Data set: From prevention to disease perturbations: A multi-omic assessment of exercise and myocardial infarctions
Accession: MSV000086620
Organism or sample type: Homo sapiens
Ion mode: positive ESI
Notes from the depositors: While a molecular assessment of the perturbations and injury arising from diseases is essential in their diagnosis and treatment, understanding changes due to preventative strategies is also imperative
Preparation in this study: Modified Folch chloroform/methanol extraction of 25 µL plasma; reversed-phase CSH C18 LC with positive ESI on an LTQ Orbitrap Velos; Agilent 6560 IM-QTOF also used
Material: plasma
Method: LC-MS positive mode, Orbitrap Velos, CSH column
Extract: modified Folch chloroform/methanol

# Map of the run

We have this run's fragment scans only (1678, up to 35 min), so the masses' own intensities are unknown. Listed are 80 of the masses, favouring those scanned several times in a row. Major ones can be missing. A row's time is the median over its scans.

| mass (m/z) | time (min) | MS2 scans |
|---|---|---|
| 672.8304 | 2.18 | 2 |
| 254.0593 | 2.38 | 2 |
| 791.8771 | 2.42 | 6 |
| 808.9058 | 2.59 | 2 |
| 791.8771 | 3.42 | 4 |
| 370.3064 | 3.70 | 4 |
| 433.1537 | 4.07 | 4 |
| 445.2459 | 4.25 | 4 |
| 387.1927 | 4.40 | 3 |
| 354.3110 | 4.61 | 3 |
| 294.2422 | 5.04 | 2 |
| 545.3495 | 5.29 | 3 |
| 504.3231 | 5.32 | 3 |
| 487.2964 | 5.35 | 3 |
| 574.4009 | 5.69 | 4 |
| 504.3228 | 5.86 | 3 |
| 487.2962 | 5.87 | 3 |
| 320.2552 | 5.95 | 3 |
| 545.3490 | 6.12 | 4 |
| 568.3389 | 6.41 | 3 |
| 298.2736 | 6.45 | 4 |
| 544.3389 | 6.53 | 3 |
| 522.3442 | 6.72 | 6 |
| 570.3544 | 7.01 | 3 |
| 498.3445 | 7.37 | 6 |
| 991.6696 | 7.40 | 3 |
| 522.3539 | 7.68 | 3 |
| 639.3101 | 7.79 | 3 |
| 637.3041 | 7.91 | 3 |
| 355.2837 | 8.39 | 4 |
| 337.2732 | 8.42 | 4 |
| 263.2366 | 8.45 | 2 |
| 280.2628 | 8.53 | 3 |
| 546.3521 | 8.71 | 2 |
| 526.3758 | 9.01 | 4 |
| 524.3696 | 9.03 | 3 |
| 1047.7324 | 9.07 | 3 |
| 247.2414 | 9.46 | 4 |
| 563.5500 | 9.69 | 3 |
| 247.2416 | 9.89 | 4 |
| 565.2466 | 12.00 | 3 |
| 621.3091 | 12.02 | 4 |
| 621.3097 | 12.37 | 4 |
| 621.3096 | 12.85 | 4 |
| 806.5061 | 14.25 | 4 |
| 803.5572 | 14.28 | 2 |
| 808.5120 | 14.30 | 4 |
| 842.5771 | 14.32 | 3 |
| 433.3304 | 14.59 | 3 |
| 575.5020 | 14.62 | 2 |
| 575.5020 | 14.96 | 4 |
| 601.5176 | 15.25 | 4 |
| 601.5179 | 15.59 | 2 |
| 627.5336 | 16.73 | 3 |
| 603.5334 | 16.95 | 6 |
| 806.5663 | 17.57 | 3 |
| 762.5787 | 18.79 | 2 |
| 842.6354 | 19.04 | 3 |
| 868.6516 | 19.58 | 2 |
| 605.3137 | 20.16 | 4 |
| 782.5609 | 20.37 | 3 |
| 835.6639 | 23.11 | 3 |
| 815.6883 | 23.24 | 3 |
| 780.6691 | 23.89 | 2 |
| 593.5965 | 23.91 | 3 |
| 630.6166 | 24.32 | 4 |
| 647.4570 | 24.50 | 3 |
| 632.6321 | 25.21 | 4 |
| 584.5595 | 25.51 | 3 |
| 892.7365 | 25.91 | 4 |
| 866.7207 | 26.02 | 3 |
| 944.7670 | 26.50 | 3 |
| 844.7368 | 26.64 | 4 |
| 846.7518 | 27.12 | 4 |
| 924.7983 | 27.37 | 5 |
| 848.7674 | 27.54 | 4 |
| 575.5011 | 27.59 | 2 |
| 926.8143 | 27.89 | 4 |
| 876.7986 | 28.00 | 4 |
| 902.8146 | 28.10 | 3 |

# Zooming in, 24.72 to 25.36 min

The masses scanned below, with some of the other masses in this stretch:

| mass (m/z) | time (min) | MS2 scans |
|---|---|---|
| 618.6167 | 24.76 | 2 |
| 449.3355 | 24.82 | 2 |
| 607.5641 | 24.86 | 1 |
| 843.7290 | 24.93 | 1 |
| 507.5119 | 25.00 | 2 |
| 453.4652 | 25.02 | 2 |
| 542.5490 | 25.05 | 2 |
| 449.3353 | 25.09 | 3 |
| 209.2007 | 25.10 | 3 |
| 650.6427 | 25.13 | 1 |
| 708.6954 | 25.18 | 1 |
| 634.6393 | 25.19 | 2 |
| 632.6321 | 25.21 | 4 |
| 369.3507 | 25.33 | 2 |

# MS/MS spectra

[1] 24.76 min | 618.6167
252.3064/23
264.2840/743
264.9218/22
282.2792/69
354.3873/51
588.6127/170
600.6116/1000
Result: Ion formula probably C41H80NO2+. A better scan would help confirm this.

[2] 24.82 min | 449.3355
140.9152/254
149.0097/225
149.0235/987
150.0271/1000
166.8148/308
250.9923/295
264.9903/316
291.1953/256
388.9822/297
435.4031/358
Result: Ion formula probably C26H45N2O4+. A better scan would help confirm this.

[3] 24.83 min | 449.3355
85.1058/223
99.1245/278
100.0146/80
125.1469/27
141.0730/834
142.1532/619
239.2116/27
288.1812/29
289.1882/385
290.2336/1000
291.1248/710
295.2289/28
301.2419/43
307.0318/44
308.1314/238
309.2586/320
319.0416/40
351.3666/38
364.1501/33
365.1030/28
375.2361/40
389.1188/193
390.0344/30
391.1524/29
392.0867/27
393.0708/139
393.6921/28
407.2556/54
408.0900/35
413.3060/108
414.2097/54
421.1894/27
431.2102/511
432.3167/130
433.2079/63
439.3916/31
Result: Ion formula probably C26H45N2O4+. A better scan would help confirm this. Much of the strong signal is not assigned to this ion.

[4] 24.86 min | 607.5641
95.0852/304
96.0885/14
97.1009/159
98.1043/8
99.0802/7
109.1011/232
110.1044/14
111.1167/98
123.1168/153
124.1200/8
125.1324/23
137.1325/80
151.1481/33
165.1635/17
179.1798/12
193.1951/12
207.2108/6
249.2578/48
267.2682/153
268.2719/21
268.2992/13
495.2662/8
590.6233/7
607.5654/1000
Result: Composition C39H75O4+; not identified further. (p = 1.00). Likely class: Glycerolipids.
Peaks:
  607.5654 = C39H75O4+ precursor
  267.2682 = C18H35O+
  249.2578 = C18H33+
  165.1635 = C12H21+
  151.1481 = C11H19+
  137.1325 = C10H17+
  125.1324 = C9H17+
  123.1168 = C9H15+
  111.1167 = C8H15+
  109.1011 = C8H13+
  97.1009 = C7H13+
  95.0852 = C7H11+

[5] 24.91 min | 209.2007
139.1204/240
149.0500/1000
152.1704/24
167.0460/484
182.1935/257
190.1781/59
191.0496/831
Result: Composition C13H25N2+; not identified further. A better scan would help confirm this. Much of the strong signal is not assigned to this ion.

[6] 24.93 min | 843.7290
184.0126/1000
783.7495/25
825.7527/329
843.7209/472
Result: Likely formula C49H99N2O6P ([M+H]+, ion C49H100N2O6P+). (p = 0.72) Likely class: Sphingolipids. A better scan would help confirm this.

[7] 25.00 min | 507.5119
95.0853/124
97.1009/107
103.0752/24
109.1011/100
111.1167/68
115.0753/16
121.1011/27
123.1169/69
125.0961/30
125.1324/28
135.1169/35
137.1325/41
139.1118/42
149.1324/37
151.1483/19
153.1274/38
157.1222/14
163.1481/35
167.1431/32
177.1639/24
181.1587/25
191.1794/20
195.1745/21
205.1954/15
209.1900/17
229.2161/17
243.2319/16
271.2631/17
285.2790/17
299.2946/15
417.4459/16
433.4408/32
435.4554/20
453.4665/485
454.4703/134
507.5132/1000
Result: Ion formula probably C34H67O2+. (p = 0.52).
Peaks:
  507.5132 = C34H67O2+ precursor
  453.4665 = C30H61O2+ (C4H6 lost)
  435.4554 = C30H59O+ (C4H8O lost)
  433.4408 = C30H57O+ (C4H10O lost)
  195.1745 = C13H23O+
  191.1794 = C14H23+
  181.1587 = C12H21O+
  177.1639 = C13H21+
  167.1431 = C11H19O+
  163.1481 = C12H19+
  153.1274 = C10H17O+
  151.1483 = C11H19+
  149.1324 = C11H17+
  139.1118 = C9H15O+
  137.1325 = C10H17+
  135.1169 = C10H15+
  125.1324 = C9H17+
  125.0961 = C8H13O+
  123.1169 = C9H15+
  121.1011 = C9H13+
  111.1167 = C8H15+
  109.1011 = C8H13+
  103.0752 = C5H11O2+
  97.1009 = C7H13+
  95.0853 = C7H11+

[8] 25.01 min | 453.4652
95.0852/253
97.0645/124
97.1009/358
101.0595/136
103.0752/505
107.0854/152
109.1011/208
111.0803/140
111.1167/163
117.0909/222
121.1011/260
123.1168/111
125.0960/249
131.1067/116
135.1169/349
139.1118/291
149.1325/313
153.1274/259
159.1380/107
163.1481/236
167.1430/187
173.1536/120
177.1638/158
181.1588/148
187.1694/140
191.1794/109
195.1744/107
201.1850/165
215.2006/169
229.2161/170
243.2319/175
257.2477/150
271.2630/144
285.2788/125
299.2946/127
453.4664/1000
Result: Tentatively methyl nonacosanoate, CCCCCCCCCCCCCCCCCCCCCCCCCCCCC(=O)OC or a related isomer (C30H60O2, [M+H]+). (p = 0.51). Likely class: Fatty Acyls.
Peaks:
  453.4664 = C30H61O2+ precursor
  299.2946 = C19H39O2+ (C11H22 lost)
  285.2788 = C18H37O2+ (C12H24 lost)
  271.2630 = C17H35O2+ (C13H26 lost)
  257.2477 = C16H33O2+ (C14H28 lost)
  243.2319 = C15H31O2+
  229.2161 = C14H29O2+
  215.2006 = C13H27O2+
  201.1850 = C12H25O2+
  195.1744 = C13H23O+
  191.1794 = C14H23+
  187.1694 = C11H23O2+
  181.1588 = C12H21O+
  177.1638 = C13H21+
  173.1536 = C10H21O2+
  167.1430 = C11H19O+
  163.1481 = C12H19+
  159.1380 = C9H19O2+
  153.1274 = C10H17O+
  149.1325 = C11H17+
  139.1118 = C9H15O+
  135.1169 = C10H15+
  131.1067 = C7H15O2+
  125.0960 = C8H13O+
  123.1168 = C9H15+
  121.1011 = C9H13+
  117.0909 = C6H13O2+
  111.1167 = C8H15+
  111.0803 = C7H11O+
  109.1011 = C8H13+
  107.0854 = C8H11+
  103.0752 = C5H11O2+
  101.0595 = C5H9O2+
  97.1009 = C7H13+
  97.0645 = C6H9O+
  95.0852 = C7H11+
Possible structures for C30H60O2 [M+H]+ (probability):
  methyl nonacosanoate, CCCCCCCCCCCCCCCCCCCCCCCCCCCCC(=O)OC, p=37%
  ethyl octacosanoate, CCCCCCCCCCCCCCCCCCCCCCCCCCCC(=O)OCC, p=6%
  Octyl docosanoate, CCCCCCCCCCCCCCCCCCCCCC(=O)OCCCCCCCC, p=4%
  something else, p=53%

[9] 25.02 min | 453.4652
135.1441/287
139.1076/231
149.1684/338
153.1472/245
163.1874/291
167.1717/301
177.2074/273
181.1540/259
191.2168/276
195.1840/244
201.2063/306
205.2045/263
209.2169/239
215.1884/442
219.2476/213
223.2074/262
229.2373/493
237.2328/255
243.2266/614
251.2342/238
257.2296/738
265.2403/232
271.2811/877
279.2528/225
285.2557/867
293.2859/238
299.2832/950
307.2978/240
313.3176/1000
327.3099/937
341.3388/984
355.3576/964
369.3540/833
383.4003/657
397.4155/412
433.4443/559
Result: Ion formula probably C30H61O2+. Much of the strong signal is not assigned to this ion.

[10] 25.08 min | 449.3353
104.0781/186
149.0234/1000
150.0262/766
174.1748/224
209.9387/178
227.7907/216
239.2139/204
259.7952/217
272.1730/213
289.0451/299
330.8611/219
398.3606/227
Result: Ion formula probably C26H45N2O4+. A better scan would help confirm this.

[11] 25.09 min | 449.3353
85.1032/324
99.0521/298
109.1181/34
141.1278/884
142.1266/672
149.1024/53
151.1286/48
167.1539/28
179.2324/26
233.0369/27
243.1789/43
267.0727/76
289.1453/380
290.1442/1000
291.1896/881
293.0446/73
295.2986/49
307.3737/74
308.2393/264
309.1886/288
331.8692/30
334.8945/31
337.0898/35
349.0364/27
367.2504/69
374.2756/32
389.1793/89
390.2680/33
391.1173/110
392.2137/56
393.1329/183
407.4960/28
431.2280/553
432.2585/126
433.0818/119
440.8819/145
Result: Ion formula probably C26H45N2O4+. A better scan would help confirm this. Much of the strong signal is not assigned to this ion.

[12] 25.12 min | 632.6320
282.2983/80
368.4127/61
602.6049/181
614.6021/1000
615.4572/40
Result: Likely the lipid Cer 42:1;O2 (C42H83NO3, [M+H-H2O]+). A better scan would help confirm this. (p = 0.76).
Peaks:
  614.6021 = C42H78O2+•

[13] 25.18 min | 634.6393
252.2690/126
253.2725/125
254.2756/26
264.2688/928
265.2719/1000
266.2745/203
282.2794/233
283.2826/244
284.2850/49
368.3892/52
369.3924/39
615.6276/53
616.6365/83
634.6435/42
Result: Reads as inorganic or metal-containing ion. A better scan would help confirm this. (p = 0.78)

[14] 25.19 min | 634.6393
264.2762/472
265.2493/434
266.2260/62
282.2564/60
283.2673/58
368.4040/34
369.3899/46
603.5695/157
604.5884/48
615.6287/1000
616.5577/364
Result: Ion formula probably C42H82NO2+. The selected precursor is its M+2 isotope peak.

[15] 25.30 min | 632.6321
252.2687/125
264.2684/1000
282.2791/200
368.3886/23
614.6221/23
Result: The fragments point to ceramide: Cer 18:1;O2/24:0, C42H83NO3, [M+H-H2O]+.
Peaks:
  282.2791 = C18H36NO+
  264.2684 = C18H34N+
  252.2687 = C17H34N+

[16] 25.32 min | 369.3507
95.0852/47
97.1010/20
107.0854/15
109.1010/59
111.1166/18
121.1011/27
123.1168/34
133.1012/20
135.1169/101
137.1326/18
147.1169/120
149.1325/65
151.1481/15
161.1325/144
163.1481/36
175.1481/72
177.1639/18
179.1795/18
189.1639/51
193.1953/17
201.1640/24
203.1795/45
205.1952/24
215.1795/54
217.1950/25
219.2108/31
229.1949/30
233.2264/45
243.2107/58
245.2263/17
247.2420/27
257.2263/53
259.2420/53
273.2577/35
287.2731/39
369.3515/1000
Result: Composition C27H45+; not identified further. (p = 1.00). Likely class: Steroids and steroid derivatives.
Peaks:
  369.3515 = C27H45+ precursor
  287.2731 = C21H35+ (C6H10 lost)
  273.2577 = C20H33+ (C7H12 lost)
  259.2420 = C19H31+ (C8H14 lost)
  257.2263 = C19H29+ (C8H16 lost)
  247.2420 = C18H31+ (C9H14 lost)
  245.2263 = C18H29+ (C9H16 lost)
  243.2107 = C18H27+ (C9H18 lost)
  233.2264 = C17H29+ (C10H16 lost)
  229.1949 = C17H25+ (C10H20 lost)
  219.2108 = C16H27+ (C11H18 lost)
  217.1950 = C16H25+ (C11H20 lost)
  215.1795 = C16H23+ (C11H22 lost)
  205.1952 = C15H25+ (C12H20 lost)
  203.1795 = C15H23+ (C12H22 lost)
  201.1640 = C15H21+ (C12H24 lost)
  193.1953 = C14H25+ (C13H20 lost)
  189.1639 = C14H21+ (C13H24 lost)
  179.1795 = C13H23+ (C14H22 lost)
  177.1639 = C13H21+ (C14H24 lost)
  175.1481 = C13H19+ (C14H26 lost)
  163.1481 = C12H19+
  161.1325 = C12H17+
  151.1481 = C11H19+
  149.1325 = C11H17+
  147.1169 = C11H15+
  137.1326 = C10H17+
  135.1169 = C10H15+
  133.1012 = C10H13+
  123.1168 = C9H15+
  121.1011 = C9H13+
  111.1166 = C8H15+
  109.1010 = C8H13+
  107.0854 = C8H11+
  97.1010 = C7H13+
  95.0852 = C7H11+

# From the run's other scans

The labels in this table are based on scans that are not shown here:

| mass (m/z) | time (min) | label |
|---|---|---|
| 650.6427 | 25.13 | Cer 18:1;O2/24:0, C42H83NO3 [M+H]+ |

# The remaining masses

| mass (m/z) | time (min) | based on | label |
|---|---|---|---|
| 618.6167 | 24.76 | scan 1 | tentatively C41H80NO2+ |
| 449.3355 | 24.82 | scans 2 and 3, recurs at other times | tentatively C26H45N2O4+ (perhaps background, or a peak's tail) |
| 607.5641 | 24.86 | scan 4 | C39H75O4+ |
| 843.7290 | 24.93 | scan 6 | probably C49H99N2O6P [M+H]+ |
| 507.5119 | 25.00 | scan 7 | tentatively C34H67O2+ |
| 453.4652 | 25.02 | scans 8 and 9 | tentatively methyl nonacosanoate or an isomer, C30H60O2 [M+H]+ |
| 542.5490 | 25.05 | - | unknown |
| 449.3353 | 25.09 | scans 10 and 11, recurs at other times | tentatively C26H45N2O4+ (perhaps background, or a peak's tail) |
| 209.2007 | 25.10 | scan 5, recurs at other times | probably C13H25N2+ (the spectrum may be mixed) (perhaps background, or a peak's tail) |
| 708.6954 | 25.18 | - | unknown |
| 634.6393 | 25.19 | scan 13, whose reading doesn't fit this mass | unknown |
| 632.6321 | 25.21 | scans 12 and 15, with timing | probably [M+H-H2O]+ of the molecule that gives 650.6427 (Cer 18:1;O2/24:0) |
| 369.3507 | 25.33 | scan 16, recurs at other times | C27H45+ (perhaps background, or a peak's tail) |

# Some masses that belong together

- At 25.13 min, 2 masses probably come from one molecule, Cer 18:1;O2/24:0 (C42H83NO3): 650.6427 [M+H]+ and 632.6321 [M+H-H2O]+.